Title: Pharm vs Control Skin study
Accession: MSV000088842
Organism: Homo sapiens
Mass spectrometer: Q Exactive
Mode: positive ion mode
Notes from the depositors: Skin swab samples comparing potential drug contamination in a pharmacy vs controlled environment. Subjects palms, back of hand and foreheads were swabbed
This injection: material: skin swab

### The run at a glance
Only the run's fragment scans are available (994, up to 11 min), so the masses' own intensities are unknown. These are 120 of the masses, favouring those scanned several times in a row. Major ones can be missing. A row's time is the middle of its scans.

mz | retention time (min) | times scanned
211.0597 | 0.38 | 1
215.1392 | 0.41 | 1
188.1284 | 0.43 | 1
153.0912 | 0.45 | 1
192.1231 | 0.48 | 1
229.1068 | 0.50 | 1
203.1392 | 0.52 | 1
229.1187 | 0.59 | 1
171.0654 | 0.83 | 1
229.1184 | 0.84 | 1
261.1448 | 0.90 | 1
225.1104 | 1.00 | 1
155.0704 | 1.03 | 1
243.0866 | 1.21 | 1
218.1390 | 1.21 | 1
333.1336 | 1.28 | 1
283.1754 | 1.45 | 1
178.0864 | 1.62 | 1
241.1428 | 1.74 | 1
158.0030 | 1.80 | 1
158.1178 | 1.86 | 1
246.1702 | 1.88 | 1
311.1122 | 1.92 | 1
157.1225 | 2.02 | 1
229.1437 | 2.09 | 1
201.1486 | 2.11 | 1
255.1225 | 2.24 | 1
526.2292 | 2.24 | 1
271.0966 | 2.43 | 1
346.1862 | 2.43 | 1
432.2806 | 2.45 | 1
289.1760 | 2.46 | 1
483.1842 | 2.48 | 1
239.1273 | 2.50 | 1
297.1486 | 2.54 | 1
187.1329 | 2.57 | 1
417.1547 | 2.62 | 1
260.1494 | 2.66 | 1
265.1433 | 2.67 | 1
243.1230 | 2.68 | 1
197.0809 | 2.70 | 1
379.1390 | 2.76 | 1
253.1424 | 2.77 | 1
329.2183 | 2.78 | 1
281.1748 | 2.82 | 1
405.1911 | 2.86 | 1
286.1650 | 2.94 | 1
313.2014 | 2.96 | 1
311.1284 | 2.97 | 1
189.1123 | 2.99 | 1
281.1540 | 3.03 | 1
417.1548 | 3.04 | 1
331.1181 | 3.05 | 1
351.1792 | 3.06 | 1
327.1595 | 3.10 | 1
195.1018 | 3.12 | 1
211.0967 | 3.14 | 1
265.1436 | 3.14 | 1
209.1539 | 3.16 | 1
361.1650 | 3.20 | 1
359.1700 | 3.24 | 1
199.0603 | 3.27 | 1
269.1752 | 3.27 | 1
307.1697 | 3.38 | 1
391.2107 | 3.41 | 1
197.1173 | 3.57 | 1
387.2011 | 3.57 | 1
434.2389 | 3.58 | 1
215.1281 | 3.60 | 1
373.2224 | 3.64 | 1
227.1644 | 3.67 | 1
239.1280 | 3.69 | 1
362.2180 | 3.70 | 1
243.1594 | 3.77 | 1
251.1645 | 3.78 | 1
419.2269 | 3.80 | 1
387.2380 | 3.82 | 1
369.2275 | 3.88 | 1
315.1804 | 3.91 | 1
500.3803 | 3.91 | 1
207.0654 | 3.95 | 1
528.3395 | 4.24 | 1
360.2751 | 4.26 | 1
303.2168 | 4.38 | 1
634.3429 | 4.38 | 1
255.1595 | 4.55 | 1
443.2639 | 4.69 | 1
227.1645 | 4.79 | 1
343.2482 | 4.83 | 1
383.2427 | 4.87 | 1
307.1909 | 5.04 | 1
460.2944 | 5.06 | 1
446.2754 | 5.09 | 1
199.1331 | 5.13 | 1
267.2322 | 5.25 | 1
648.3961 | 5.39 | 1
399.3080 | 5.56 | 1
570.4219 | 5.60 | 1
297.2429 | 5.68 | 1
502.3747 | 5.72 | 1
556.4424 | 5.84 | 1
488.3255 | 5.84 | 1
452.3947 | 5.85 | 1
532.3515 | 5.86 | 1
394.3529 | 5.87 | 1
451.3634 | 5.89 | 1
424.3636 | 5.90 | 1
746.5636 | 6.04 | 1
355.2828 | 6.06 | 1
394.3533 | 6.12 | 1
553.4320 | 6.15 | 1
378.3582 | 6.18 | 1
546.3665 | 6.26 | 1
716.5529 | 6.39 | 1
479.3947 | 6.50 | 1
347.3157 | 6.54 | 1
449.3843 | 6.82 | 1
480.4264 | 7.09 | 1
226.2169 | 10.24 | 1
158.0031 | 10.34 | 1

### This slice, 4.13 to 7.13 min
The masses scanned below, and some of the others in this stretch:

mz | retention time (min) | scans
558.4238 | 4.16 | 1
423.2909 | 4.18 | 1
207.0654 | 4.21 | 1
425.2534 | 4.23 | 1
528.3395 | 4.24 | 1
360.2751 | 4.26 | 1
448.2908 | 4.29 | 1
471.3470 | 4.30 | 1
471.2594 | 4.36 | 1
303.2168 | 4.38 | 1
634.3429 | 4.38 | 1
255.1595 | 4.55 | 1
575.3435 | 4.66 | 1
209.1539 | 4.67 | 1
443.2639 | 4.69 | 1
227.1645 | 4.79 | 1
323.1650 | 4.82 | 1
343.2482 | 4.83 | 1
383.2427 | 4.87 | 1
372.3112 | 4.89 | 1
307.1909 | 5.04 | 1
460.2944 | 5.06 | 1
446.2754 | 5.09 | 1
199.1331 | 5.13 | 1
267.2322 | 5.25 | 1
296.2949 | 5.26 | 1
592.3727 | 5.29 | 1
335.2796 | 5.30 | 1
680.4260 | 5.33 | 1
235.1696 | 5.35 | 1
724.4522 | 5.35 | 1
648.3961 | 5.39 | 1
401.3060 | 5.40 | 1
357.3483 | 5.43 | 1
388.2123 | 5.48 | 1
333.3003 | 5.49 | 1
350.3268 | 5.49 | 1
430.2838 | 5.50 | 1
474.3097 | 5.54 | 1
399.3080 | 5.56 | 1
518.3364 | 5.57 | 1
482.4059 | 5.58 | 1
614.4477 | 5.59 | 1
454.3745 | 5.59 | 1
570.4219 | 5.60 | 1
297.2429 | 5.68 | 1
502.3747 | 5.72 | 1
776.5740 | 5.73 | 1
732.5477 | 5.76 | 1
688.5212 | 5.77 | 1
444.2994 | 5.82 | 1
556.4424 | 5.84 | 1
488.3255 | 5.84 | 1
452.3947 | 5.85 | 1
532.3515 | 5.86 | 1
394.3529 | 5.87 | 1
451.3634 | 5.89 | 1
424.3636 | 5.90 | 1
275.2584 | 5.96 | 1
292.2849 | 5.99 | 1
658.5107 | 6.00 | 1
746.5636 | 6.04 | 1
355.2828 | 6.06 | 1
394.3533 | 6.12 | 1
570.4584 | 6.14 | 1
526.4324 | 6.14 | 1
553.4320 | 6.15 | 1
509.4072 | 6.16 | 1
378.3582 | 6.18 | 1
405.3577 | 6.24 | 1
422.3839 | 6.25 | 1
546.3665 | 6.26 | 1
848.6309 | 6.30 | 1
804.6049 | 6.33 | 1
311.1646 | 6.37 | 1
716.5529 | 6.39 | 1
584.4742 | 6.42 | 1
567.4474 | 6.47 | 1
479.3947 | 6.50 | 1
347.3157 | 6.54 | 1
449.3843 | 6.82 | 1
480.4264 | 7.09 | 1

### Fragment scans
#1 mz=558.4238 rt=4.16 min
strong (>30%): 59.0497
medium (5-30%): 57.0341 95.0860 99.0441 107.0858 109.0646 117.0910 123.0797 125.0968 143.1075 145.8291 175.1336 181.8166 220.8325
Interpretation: Likely PPG (9), CC(O)COC(C)COC(C)COC(C)COC(C)COC(C)COC(C)COC(C)COC(C)CO (C27H56O10, [M+NH4]+). Class: Organooxygen compounds.
Candidates for C27H56O10 [M+NH4]+, with the chance of each:
- PPG (9), CC(O)COC(C)COC(C)COC(C)COC(C)COC(C)COC(C)COC(C)COC(C)CO, p=87%
- something else, p=13%
Assigned peaks:
- 175.1336 C9H19O3+
- 143.1075 C8H15O2+
- 125.0968 C8H13O+
- 123.0797 C8H11O+
- 117.0910 C6H13O2+
- 109.0646 C7H9O+
- 107.0858 C8H11+
- 99.0441 C5H7O2+
- 95.0860 C7H11+
- 59.0497 C3H7O+
- 57.0341 C3H5O+

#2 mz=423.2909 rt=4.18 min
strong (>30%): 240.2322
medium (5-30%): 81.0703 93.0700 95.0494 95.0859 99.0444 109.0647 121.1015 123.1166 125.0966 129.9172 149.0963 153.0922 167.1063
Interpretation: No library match. No confident formula. By mass alone: 149.0963 C10H13O+, 125.0966 C8H13O+, 123.1166 C9H15+, 121.1015 C9H13+, 109.0647 C7H9O+, 99.0444 C5H7O2+, 95.0859 C7H11+, 95.0494 C6H7O+, 93.0700 C7H9+, 81.0703 C6H9+.

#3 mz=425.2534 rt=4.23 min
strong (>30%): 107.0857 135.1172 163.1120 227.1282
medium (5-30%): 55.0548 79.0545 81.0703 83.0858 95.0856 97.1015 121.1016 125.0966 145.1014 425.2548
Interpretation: Ion C23H37O7+, likely [M+H]+ of C23H36O7; structure open.
Assigned peaks:
- 425.2548 C23H37O7+ (precursor)
- 227.1282 C12H19O4+
- 163.1120 C11H15O+
- 145.1014 C11H13+
- 135.1172 C10H15+
- 125.0966 C8H13O+
- 121.1016 C9H13+
- 107.0857 C8H11+
- 97.1015 C7H13+
- 95.0856 C7H11+
- 83.0858 C6H11+
- 81.0703 C6H9+
- 79.0545 C6H7+
- 55.0548 C4H7+

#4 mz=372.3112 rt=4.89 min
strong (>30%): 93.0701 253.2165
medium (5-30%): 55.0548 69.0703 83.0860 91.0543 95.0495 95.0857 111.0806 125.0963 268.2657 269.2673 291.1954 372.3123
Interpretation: Best ion formula, uncertain: C21H42NO4+.
Assigned peaks:
- 372.3123 C21H42NO4+ (precursor)
- 253.2165 C16H29O2+
- 125.0963 C8H13O+
- 111.0806 C7H11O+
- 95.0857 C7H11+
- 95.0495 C6H7O+
- 93.0701 C7H9+
- 91.0543 C7H7+
- 83.0860 C6H11+
- 69.0703 C5H9+
- 55.0548 C4H7+

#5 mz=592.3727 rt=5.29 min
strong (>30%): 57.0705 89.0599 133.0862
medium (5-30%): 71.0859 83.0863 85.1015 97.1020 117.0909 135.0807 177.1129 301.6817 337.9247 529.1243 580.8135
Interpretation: Tentatively CCCCCCCCCCCCOCCOCCOCCOCCOCCOCCOCCOS(=O)(=O)O or a related isomer (C26H54O11S, [M+NH4]+). Class: Organic sulfuric acids and derivatives.
Assigned peaks:
- 177.1129 C8H17O4+
- 135.0807 C9H11O+
- 133.0862 C6H13O3+
- 117.0909 C6H13O2+
- 97.1020 C7H13+
- 89.0599 C4H9O2+
- 85.1015 C6H13+
- 83.0863 C6H11+
- 71.0859 C5H11+
- 57.0705 C4H9+

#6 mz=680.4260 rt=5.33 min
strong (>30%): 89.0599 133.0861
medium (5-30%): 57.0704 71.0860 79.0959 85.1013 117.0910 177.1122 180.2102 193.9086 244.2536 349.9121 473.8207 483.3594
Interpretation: Tentatively CCCCCCCCCCCCOCCOCCOCCOCCOCCOCCOCCOCCOCCOS(=O)(=O)O or a related isomer (C30H62O13S, [M+NH4]+). Class: Organic sulfuric acids and derivatives.
Assigned peaks:
- 177.1122 C8H17O4+
- 133.0861 C6H13O3+
- 117.0910 C6H13O2+
- 89.0599 C4H9O2+
- 85.1013 C6H13+
- 71.0860 C5H11+
- 57.0704 C4H9+

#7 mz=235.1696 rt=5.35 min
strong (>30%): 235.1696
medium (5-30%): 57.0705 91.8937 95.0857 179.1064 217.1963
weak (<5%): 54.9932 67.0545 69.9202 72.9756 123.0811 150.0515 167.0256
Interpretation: Ion C15H23O2+, likely [M+H]+ of C15H22O2; structure open. This scan alone may not settle the call.
Candidates for C15H22O2 [M+H]+, with the chance of each:
- 3,5-Ditert-butyl-4-hydroxybenzaldehyde, CC(C)(C)c1cc(C=O)cc(C(C)(C)C)c1O, p=43%
- 3,5-Di-tert-butylsalicylaldehyde, CC(C)(C)c1cc(C=O)c(O)c(C(C)(C)C)c1, p=5%
- something else, p=52%
Assigned peaks:
- 235.1696 C15H23O2+ (precursor)
- 179.1064 C11H15O2+ loss of C4H8
- 123.0811 C8H11O+
- 95.0857 C7H11+
- 67.0545 C5H7+
- 57.0705 C4H9+

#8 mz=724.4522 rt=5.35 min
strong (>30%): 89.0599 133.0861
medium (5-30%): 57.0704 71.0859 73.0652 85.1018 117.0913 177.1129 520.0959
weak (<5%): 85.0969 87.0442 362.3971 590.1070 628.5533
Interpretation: Tentatively CCCCCCCCCCCCOCCOCCOCCOCCOCCOCCOCCOCCOCCOCCOS(=O)(=O)O or a related isomer (C32H66O14S, [M+NH4]+). Class: Organic sulfuric acids and derivatives.
Assigned peaks:
- 177.1129 C8H17O4+
- 133.0861 C6H13O3+
- 117.0913 C6H13O2+
- 89.0599 C4H9O2+
- 87.0442 C4H7O2+
- 85.1018 C6H13+
- 73.0652 C4H9O+
- 71.0859 C5H11+
- 57.0704 C4H9+

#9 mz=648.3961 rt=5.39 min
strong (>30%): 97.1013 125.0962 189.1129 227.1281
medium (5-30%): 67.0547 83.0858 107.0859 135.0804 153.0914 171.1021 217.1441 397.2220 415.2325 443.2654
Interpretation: Ion C32H58NO12+, likely [M+NH4]+ of C32H54O12; structure open.
Assigned peaks:
- 443.2654 C23H39O8+
- 415.2325 C21H35O8+
- 397.2220 C21H33O7+
- 227.1281 C12H19O4+
- 217.1441 C11H21O4+
- 189.1129 C9H17O4+
- 171.1021 C9H15O3+
- 153.0914 C9H13O2+
- 135.0804 C9H11O+
- 125.0962 C8H13O+
- 107.0859 C8H11+
- 97.1013 C7H13+
- 83.0858 C6H11+
- 67.0547 C5H7+

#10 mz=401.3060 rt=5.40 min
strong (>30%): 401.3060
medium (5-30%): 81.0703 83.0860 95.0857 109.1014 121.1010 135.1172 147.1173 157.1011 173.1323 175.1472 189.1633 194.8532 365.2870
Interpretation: Best ion formula, uncertain: C26H41O3+.
Candidates for C26H40O3 [M+H]+, with the chance of each:
- COC(=O)C=CCC(C)C1CCC2C3CC=C4CC(O)CCC4(C)C3CCC12C, p=4%
- CCC1(O)CCC2C(=CCC3C2CCC2(C)C(C(C)CCC(=O)OC)=CCC32)C1, p=4%
- Hyrtial, CC(=O)OC1CC2C3(C)CCCC(C)(C)C3CCC2(C)C2CC=C(C=O)CC12C, p=3%
- something else, p=89%
Assigned peaks:
- 401.3060 C26H41O3+ (precursor)
- 189.1633 C14H21+
- 173.1323 C13H17+
- 157.1011 C12H13+
- 147.1173 C11H15+
- 135.1172 C10H15+
- 121.1010 C9H13+
- 109.1014 C8H13+
- 95.0857 C7H11+
- 83.0860 C6H11+
- 81.0703 C6H9+

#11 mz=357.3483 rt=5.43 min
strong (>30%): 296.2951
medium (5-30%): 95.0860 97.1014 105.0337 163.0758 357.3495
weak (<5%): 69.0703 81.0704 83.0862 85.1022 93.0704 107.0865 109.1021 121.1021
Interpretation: Ion C21H45N2O2+, likely [M+H]+ of C21H44N2O2; structure open.
Candidates for C21H44N2O2 [M+H]+, with the chance of each:
- 3-(hexadecanoylamino)-N,N-dimethylpropan-1-amine oxide, CCCCCCCCCCCCCCCC(=O)NCCC[N+](C)(C)[O-], p=49%
- something else, p=51%
Assigned peaks:
- 357.3495 C21H45N2O2+ (precursor)
- 296.2951 C19H38NO+ loss of C2H7NO
- 109.1021 C8H13+
- 97.1014 C7H13+
- 95.0860 C7H11+
- 83.0862 C6H11+

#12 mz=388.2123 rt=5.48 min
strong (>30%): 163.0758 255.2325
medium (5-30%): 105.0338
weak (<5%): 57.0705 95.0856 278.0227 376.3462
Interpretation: Best ion formula, uncertain: C22H30NO5+.
Assigned peaks:
- 163.0758 C10H11O2+
- 105.0338 C7H5O+
- 95.0856 C7H11+

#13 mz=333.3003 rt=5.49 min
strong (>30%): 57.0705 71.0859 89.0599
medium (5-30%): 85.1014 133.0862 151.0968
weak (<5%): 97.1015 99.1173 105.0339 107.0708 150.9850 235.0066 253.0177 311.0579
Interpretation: Tentatively 2-[2-(2-tridecoxyethoxy)ethoxy]ethanol, CCCCCCCCCCCCCOCCOCCOCCO or a related isomer (C19H40O4, [M+H]+). Class: Organooxygen compounds.
Assigned peaks:
- 151.0968 C6H15O4+
- 107.0708 C4H11O3+
- 85.1014 C6H13+
- 71.0859 C5H11+
- 57.0705 C4H9+

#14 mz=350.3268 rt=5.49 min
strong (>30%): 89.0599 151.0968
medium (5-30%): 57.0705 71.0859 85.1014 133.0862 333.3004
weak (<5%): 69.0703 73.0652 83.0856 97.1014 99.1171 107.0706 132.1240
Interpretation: Elutes with scan 13, and the two masses fit one molecule, C19H40O4, as [M+H]+ there and [M+NH4]+ here. Tentatively 2-[2-(2-tridecoxyethoxy)ethoxy]ethanol, CCCCCCCCCCCCCOCCOCCOCCO or a related isomer (C19H40O4, [M+NH4]+). Class: Organooxygen compounds.
Assigned peaks:
- 333.3004 C19H41O4+ loss of NH3
- 151.0968 C6H15O4+
- 107.0706 C4H11O3+
- 85.1014 C6H13+
- 71.0859 C5H11+
- 57.0705 C4H9+

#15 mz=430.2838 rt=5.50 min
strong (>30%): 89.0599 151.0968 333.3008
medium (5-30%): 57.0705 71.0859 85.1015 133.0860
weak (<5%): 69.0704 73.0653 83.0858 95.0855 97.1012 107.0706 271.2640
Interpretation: [M+NH4]+ of C19H40O7S; probably 2-[2-(2-tridecoxyethoxy)ethoxy]ethyl hydrogen sulfate, CCCCCCCCCCCCCOCCOCCOCCOS(=O)(=O)O or a near isomer. Class: Organic sulfuric acids and derivatives.
Assigned peaks:
- 333.3008 C19H41O4+ loss of H3NO3S
- 151.0968 C6H15O4+
- 133.0860 C6H13O3+
- 107.0706 C4H11O3+
- 89.0599 C4H9O2+
- 85.1015 C6H13+
- 71.0859 C5H11+
- 57.0705 C4H9+

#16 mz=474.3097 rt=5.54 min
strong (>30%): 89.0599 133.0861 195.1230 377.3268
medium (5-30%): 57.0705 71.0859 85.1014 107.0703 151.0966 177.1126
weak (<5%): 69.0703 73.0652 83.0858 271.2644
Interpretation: Tentatively CCCCCCCCCCCCCOCCOCCOCCOCCOS(=O)(=O)O or a related isomer (C21H44O8S, [M+NH4]+). Class: Organic sulfuric acids and derivatives.
Assigned peaks:
- 377.3268 C21H45O5+ loss of H3NO3S
- 195.1230 C8H19O5+
- 177.1126 C8H17O4+
- 151.0966 C6H15O4+
- 133.0861 C6H13O3+
- 107.0703 C4H11O3+
- 89.0599 C4H9O2+
- 85.1014 C6H13+
- 71.0859 C5H11+
- 57.0705 C4H9+

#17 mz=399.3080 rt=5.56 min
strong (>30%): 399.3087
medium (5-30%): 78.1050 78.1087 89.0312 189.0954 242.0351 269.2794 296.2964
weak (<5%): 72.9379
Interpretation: Composition C21H44NaO5+; not identified further. Another ion of the same compound would help confirm this.

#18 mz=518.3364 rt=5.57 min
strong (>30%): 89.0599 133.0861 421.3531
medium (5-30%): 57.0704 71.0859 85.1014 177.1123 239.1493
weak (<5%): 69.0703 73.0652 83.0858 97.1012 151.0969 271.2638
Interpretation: Tentatively CCCCCCCCCCCCCOCCOCCOCCOCCOCCOS(=O)(=O)O or a related isomer (C23H48O9S, [M+NH4]+). Class: Organic sulfuric acids and derivatives.
Assigned peaks:
- 421.3531 C23H49O6+ loss of H3NO3S
- 271.2638 C17H35O2+
- 239.1493 C10H23O6+
- 177.1123 C8H17O4+
- 151.0969 C6H15O4+
- 133.0861 C6H13O3+
- 97.1012 C7H13+
- 89.0599 C4H9O2+
- 85.1014 C6H13+
- 71.0859 C5H11+
- 57.0704 C4H9+

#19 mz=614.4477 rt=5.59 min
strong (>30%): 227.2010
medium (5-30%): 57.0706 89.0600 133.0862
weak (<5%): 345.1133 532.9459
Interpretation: [M+NH4]+ of C30H60O11; probably CCCCCCCCCCCC(=O)OCCOCCOCCOCCOCCOCCOCCOCCOCCO or a near isomer. Class: Fatty Acyls.
Assigned peaks:
- 227.2010 C14H27O2+
- 133.0862 C6H13O3+
- 89.0600 C4H9O2+
- 57.0706 C4H9+

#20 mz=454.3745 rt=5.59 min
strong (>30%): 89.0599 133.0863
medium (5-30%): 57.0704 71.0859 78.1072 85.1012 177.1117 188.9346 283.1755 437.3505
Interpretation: Tentatively CCCCCCCCCCCOCCOCCOCCOCCOCCOCCO or a related isomer (C23H48O7, [M+NH4]+). Class: Organooxygen compounds.
Assigned peaks:
- 283.1755 C12H27O7+
- 177.1117 C8H17O4+
- 133.0863 C6H13O3+
- 89.0599 C4H9O2+
- 85.1012 C6H13+
- 71.0859 C5H11+
- 57.0704 C4H9+

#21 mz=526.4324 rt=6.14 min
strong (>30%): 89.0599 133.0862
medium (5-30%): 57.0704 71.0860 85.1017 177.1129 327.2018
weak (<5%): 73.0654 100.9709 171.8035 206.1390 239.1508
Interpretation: [M+NH4]+ of C27H56O8; probably CCCCCCCCCCCCCOCCOCCOCCOCCOCCOCCOCCO or a near isomer. Class: Organooxygen compounds.
Assigned peaks:
- 327.2018 C14H31O8+
- 85.1017 C6H13+
- 73.0654 C4H9O+
- 71.0860 C5H11+
- 57.0704 C4H9+

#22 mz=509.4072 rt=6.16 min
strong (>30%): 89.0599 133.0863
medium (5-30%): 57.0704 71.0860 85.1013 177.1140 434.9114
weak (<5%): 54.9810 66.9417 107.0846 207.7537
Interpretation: Comes out with scan 21, and together they fit one molecule, C27H56O8, as [M+NH4]+ there and [M+H]+ here. The ion is then C27H57O8+.
Assigned peaks:
- 85.1013 C6H13+
- 71.0860 C5H11+
- 57.0704 C4H9+

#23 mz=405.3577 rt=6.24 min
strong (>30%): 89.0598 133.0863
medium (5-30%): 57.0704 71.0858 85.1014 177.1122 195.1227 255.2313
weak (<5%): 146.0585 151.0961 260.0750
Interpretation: Composition C23H49O5+; not identified further. Class: Organooxygen compounds.
Assigned peaks:
- 195.1227 C8H19O5+
- 151.0961 C6H15O4+
- 85.1014 C6H13+
- 71.0858 C5H11+
- 57.0704 C4H9+

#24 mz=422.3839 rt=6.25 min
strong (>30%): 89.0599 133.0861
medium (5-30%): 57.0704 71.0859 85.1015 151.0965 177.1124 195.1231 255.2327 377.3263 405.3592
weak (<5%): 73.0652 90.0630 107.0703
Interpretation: Tentatively 2-[2-[2-(2-pentadecoxyethoxy)ethoxy]ethoxy]ethanol, CCCCCCCCCCCCCCCOCCOCCOCCOCCO or a related isomer (C23H48O5, [M+NH4]+). Class: Organooxygen compounds.
Candidates for C23H48O5 [M+NH4]+, with the chance of each:
- 2-[2-[2-(2-pentadecoxyethoxy)ethoxy]ethoxy]ethanol, CCCCCCCCCCCCCCCOCCOCCOCCOCCO, p=41%
- something else, p=59%
Assigned peaks:
- 405.3592 C23H49O5+ loss of NH3
- 377.3263 C21H45O5+ loss of C2H7N
- 195.1231 C8H19O5+
- 151.0965 C6H15O4+
- 107.0703 C4H11O3+
- 85.1015 C6H13+
- 73.0652 C4H9O+
- 71.0859 C5H11+
- 57.0704 C4H9+

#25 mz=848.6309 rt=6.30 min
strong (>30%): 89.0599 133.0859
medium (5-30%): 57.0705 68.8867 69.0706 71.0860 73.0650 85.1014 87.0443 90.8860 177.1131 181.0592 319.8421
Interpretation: Ion C42H90NO15+, likely [M+NH4]+ of C42H86O15; structure open. Class: Organooxygen compounds.
Assigned peaks:
- 177.1131 C8H17O4+
- 133.0859 C6H13O3+
- 89.0599 C4H9O2+
- 87.0443 C4H7O2+
- 85.1014 C6H13+
- 73.0650 C4H9O+
- 71.0860 C5H11+
- 69.0706 C5H9+
- 57.0705 C4H9+

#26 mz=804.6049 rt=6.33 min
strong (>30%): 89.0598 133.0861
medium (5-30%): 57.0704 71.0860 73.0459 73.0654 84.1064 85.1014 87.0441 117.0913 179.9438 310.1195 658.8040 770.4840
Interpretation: Ion C40H86NO14+, likely [M+NH4]+ of C40H82O14; structure open. Class: Organooxygen compounds.
Candidates for C40H82O14 [M+NH4]+, with the chance of each:
- CCCCCCCCCCCCCCOCCOCCOCCOCCOCCOCCOCCOCCOCCOCCOCCOCCOCCO, p=51%
- something else, p=49%
Assigned peaks:
- 133.0861 C6H13O3+
- 117.0913 C6H13O2+
- 89.0598 C4H9O2+
- 87.0441 C4H7O2+
- 85.1014 C6H13+
- 73.0654 C4H9O+
- 71.0860 C5H11+
- 57.0704 C4H9+

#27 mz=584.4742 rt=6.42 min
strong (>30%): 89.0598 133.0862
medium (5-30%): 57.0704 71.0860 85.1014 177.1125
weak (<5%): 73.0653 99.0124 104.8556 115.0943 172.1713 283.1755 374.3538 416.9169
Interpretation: Tentatively CCCCCCCCCCCCCCOCCOCCOCCOCCOCCOCCOCCOCCO or a related isomer (C30H62O9, [M+NH4]+). Class: Organooxygen compounds.
Assigned peaks:
- 283.1755 C12H27O7+
- 177.1125 C8H17O4+
- 133.0862 C6H13O3+
- 89.0598 C4H9O2+
- 85.1014 C6H13+
- 73.0653 C4H9O+
- 71.0860 C5H11+
- 57.0704 C4H9+

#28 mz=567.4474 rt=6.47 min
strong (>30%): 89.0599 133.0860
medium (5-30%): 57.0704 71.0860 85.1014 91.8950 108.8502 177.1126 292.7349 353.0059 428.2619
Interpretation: Elutes with scan 27, and the two masses fit one molecule, C30H62O9, as [M+NH4]+ there and [M+H]+ here. So this ion is probably C30H63O9+.
Candidates for C30H62O9 [M+H]+, with the chance of each:
- CCCCCCCCCCCCCCOCCOCCOCCOCCOCCOCCOCCOCCO, p=51%
- something else, p=49%
Assigned peaks:
- 177.1126 C8H17O4+
- 133.0860 C6H13O3+
- 89.0599 C4H9O2+
- 85.1014 C6H13+
- 71.0860 C5H11+
- 57.0704 C4H9+

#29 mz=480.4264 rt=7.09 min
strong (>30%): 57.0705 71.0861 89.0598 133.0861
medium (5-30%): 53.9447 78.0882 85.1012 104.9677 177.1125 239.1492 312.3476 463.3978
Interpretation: Ion C26H58NO6+, likely [M+NH4]+ of C26H54O6; structure open. Class: Organooxygen compounds.
Candidates for C26H54O6 [M+NH4]+, with the chance of each:
- 2-[2-[2-[2-(2-hexadecoxyethoxy)ethoxy]ethoxy]ethoxy]ethanol, CCCCCCCCCCCCCCCCOCCOCCOCCOCCOCCO, p=48%
- something else, p=52%
Assigned peaks:
- 239.1492 C10H23O6+
- 85.1012 C6H13+
- 71.0861 C5H11+
- 57.0705 C4H9+

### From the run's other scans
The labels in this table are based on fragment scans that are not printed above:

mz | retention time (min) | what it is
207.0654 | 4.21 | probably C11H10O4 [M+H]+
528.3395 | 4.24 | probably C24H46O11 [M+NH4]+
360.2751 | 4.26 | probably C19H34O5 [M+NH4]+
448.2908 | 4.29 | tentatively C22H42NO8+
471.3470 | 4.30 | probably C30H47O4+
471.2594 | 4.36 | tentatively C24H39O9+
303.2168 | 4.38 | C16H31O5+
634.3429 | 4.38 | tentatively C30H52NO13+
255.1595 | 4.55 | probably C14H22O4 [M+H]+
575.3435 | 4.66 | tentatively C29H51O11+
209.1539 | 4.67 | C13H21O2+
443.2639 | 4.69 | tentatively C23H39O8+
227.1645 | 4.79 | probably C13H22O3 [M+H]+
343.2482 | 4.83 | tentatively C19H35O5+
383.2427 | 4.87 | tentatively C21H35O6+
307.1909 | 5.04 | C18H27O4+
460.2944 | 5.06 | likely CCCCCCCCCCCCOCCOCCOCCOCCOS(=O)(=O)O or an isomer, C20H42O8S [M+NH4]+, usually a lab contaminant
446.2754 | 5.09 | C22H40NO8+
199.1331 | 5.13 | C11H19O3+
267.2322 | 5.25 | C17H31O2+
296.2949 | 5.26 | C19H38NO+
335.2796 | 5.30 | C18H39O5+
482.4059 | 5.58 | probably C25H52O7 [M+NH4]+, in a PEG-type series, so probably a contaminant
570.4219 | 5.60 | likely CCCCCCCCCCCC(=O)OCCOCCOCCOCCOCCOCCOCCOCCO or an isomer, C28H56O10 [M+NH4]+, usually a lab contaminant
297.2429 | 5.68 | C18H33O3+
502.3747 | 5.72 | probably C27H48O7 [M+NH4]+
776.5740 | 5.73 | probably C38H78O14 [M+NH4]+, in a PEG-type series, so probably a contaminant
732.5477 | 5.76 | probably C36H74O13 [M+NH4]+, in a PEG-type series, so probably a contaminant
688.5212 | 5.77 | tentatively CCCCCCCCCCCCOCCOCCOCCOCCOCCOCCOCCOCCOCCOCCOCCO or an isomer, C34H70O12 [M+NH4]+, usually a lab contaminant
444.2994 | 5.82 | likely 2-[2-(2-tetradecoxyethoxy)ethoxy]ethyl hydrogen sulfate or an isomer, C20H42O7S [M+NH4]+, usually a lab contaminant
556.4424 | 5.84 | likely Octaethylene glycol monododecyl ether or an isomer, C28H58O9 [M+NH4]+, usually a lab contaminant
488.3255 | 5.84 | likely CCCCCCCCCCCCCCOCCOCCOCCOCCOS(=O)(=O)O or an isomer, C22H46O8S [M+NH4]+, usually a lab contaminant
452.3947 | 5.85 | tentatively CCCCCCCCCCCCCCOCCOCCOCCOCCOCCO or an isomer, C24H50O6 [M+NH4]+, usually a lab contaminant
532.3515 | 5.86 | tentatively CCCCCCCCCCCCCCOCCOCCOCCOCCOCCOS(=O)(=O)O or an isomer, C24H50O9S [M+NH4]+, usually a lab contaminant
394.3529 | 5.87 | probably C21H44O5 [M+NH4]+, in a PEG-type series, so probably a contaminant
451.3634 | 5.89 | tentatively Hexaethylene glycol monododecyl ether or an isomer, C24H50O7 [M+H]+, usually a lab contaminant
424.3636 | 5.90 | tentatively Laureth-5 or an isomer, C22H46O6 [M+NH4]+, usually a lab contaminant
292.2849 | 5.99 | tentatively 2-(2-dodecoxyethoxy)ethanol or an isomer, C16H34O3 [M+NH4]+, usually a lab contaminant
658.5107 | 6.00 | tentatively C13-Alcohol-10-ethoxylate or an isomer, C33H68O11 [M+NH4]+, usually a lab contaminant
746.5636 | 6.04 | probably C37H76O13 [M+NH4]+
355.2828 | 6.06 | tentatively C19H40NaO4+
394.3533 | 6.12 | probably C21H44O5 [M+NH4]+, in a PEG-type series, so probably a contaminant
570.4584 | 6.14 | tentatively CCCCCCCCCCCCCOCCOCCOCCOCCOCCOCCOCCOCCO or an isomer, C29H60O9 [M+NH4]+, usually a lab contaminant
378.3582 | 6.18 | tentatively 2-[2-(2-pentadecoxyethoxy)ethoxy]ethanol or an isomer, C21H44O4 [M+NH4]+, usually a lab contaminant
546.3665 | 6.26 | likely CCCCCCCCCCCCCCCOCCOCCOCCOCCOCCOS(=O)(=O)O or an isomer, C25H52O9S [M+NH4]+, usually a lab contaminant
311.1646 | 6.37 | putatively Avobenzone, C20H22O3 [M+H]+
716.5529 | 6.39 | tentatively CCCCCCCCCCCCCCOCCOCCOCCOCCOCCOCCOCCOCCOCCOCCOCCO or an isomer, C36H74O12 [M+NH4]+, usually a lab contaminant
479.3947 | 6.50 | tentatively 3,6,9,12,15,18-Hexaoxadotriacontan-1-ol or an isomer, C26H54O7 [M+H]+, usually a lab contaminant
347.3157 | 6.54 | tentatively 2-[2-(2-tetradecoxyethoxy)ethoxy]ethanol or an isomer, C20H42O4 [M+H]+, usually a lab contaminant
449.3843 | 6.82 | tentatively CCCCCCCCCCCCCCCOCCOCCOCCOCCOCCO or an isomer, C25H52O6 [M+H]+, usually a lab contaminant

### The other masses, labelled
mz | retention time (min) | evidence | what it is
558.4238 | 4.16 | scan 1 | likely PPG (9), C27H56O10 [M+NH4]+, usually a lab contaminant
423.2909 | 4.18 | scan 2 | unknown
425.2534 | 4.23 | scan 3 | probably C23H36O7 [M+H]+
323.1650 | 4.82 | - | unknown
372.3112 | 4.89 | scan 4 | tentatively C21H42NO4+
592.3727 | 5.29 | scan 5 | tentatively CCCCCCCCCCCCOCCOCCOCCOCCOCCOCCOCCOS(=O)(=O)O or an isomer, C26H54O11S [M+NH4]+, usually a lab contaminant
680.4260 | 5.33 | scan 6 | tentatively CCCCCCCCCCCCOCCOCCOCCOCCOCCOCCOCCOCCOCCOS(=O)(=O)O or an isomer, C30H62O13S [M+NH4]+, usually a lab contaminant
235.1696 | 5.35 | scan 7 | probably C15H22O2 [M+H]+
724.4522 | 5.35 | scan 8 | tentatively CCCCCCCCCCCCOCCOCCOCCOCCOCCOCCOCCOCCOCCOCCOS(=O)(=O)O or an isomer, C32H66O14S [M+NH4]+, usually a lab contaminant
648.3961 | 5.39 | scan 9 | probably C32H54O12 [M+NH4]+
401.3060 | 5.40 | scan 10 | tentatively C26H41O3+
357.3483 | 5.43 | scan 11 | probably C21H44N2O2 [M+H]+
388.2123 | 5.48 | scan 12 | tentatively C22H30NO5+
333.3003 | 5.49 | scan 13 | tentatively 2-[2-(2-tridecoxyethoxy)ethoxy]ethanol or an isomer, C19H40O4 [M+H]+, usually a lab contaminant
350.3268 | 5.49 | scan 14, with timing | probably [M+NH4]+ of the molecule that gives 333.3003 (tentatively 2-[2-(2-tridecoxyethoxy)ethoxy]ethanol or an isomer), usually a lab contaminant
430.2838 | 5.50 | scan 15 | likely 2-[2-(2-tridecoxyethoxy)ethoxy]ethyl hydrogen sulfate or an isomer, C19H40O7S [M+NH4]+, usually a lab contaminant
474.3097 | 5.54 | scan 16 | tentatively CCCCCCCCCCCCCOCCOCCOCCOCCOS(=O)(=O)O or an isomer, C21H44O8S [M+NH4]+, usually a lab contaminant
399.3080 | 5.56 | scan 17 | probably C21H44NaO5+
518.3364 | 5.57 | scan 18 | tentatively CCCCCCCCCCCCCOCCOCCOCCOCCOCCOS(=O)(=O)O or an isomer, C23H48O9S [M+NH4]+, usually a lab contaminant
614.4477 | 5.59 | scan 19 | likely CCCCCCCCCCCC(=O)OCCOCCOCCOCCOCCOCCOCCOCCOCCO or an isomer, C30H60O11 [M+NH4]+, usually a lab contaminant
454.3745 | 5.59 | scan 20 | tentatively CCCCCCCCCCCOCCOCCOCCOCCOCCOCCO or an isomer, C23H48O7 [M+NH4]+, usually a lab contaminant
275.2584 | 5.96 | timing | probably [M+H]+ of the molecule that gives 292.2849 (tentatively 2-(2-dodecoxyethoxy)ethanol or an isomer), usually a lab contaminant
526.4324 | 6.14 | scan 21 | likely CCCCCCCCCCCCCOCCOCCOCCOCCOCCOCCOCCO or an isomer, C27H56O8 [M+NH4]+, usually a lab contaminant
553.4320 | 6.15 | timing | probably [M+H]+ of the molecule that gives 570.4584 (tentatively CCCCCCCCCCCCCOCCOCCOCCOCCOCCOCCOCCOCCO or an isomer), usually a lab contaminant
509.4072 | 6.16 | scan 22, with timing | probably [M+H]+ of the molecule that gives 526.4324 (likely CCCCCCCCCCCCCOCCOCCOCCOCCOCCOCCOCCO or an isomer), usually a lab contaminant
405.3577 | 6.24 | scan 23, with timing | probably [M+H]+ of the molecule that gives 422.3839 (C23H48O5), usually a lab contaminant
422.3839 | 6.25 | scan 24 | tentatively 2-[2-[2-(2-pentadecoxyethoxy)ethoxy]ethoxy]ethanol or an isomer, C23H48O5 [M+NH4]+, usually a lab contaminant
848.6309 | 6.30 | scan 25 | probably C42H86O15 [M+NH4]+
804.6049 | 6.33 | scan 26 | probably C40H82O14 [M+NH4]+
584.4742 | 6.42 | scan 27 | tentatively CCCCCCCCCCCCCCOCCOCCOCCOCCOCCOCCOCCOCCO or an isomer, C30H62O9 [M+NH4]+, usually a lab contaminant
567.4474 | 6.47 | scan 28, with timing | probably [M+H]+ of the molecule that gives 584.4742 (tentatively CCCCCCCCCCCCCCOCCOCCOCCOCCOCCOCCOCCOCCO or an isomer), usually a lab contaminant
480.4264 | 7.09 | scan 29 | probably C26H54O6 [M+NH4]+

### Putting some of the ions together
- At 5.49 min, 2 masses probably come from one molecule, tentatively 2-[2-(2-tridecoxyethoxy)ethoxy]ethanol or an isomer (C19H40O4), usually a lab contaminant: 333.3003 [M+H]+ and 350.3268 [M+NH4]+.
- At 5.99 min, 2 masses probably come from one molecule, tentatively 2-(2-dodecoxyethoxy)ethanol or an isomer (C16H34O3), usually a lab contaminant: 292.2849 [M+NH4]+ and 275.2584 [M+H]+.
- At 6.14 min, 2 masses probably come from one molecule, tentatively CCCCCCCCCCCCCOCCOCCOCCOCCOCCOCCOCCOCCO or an isomer (C29H60O9), usually a lab contaminant: 570.4584 [M+NH4]+ and 553.4320 [M+H]+.
- At 6.14 min, 2 masses probably come from one molecule, likely CCCCCCCCCCCCCOCCOCCOCCOCCOCCOCCOCCO or an isomer (C27H56O8), usually a lab contaminant: 526.4324 [M+NH4]+ and 509.4072 [M+H]+.
- At 6.25 min, 2 masses probably come from one molecule, tentatively 2-[2-[2-(2-pentadecoxyethoxy)ethoxy]ethoxy]ethanol or an isomer (C23H48O5), usually a lab contaminant: 422.3839 [M+NH4]+ and 405.3577 [M+H]+.
- At 6.42 min, 2 masses probably come from one molecule, tentatively CCCCCCCCCCCCCCOCCOCCOCCOCCOCCOCCOCCOCCO or an isomer (C30H62O9), usually a lab contaminant: 584.4742 [M+NH4]+ and 567.4474 [M+H]+.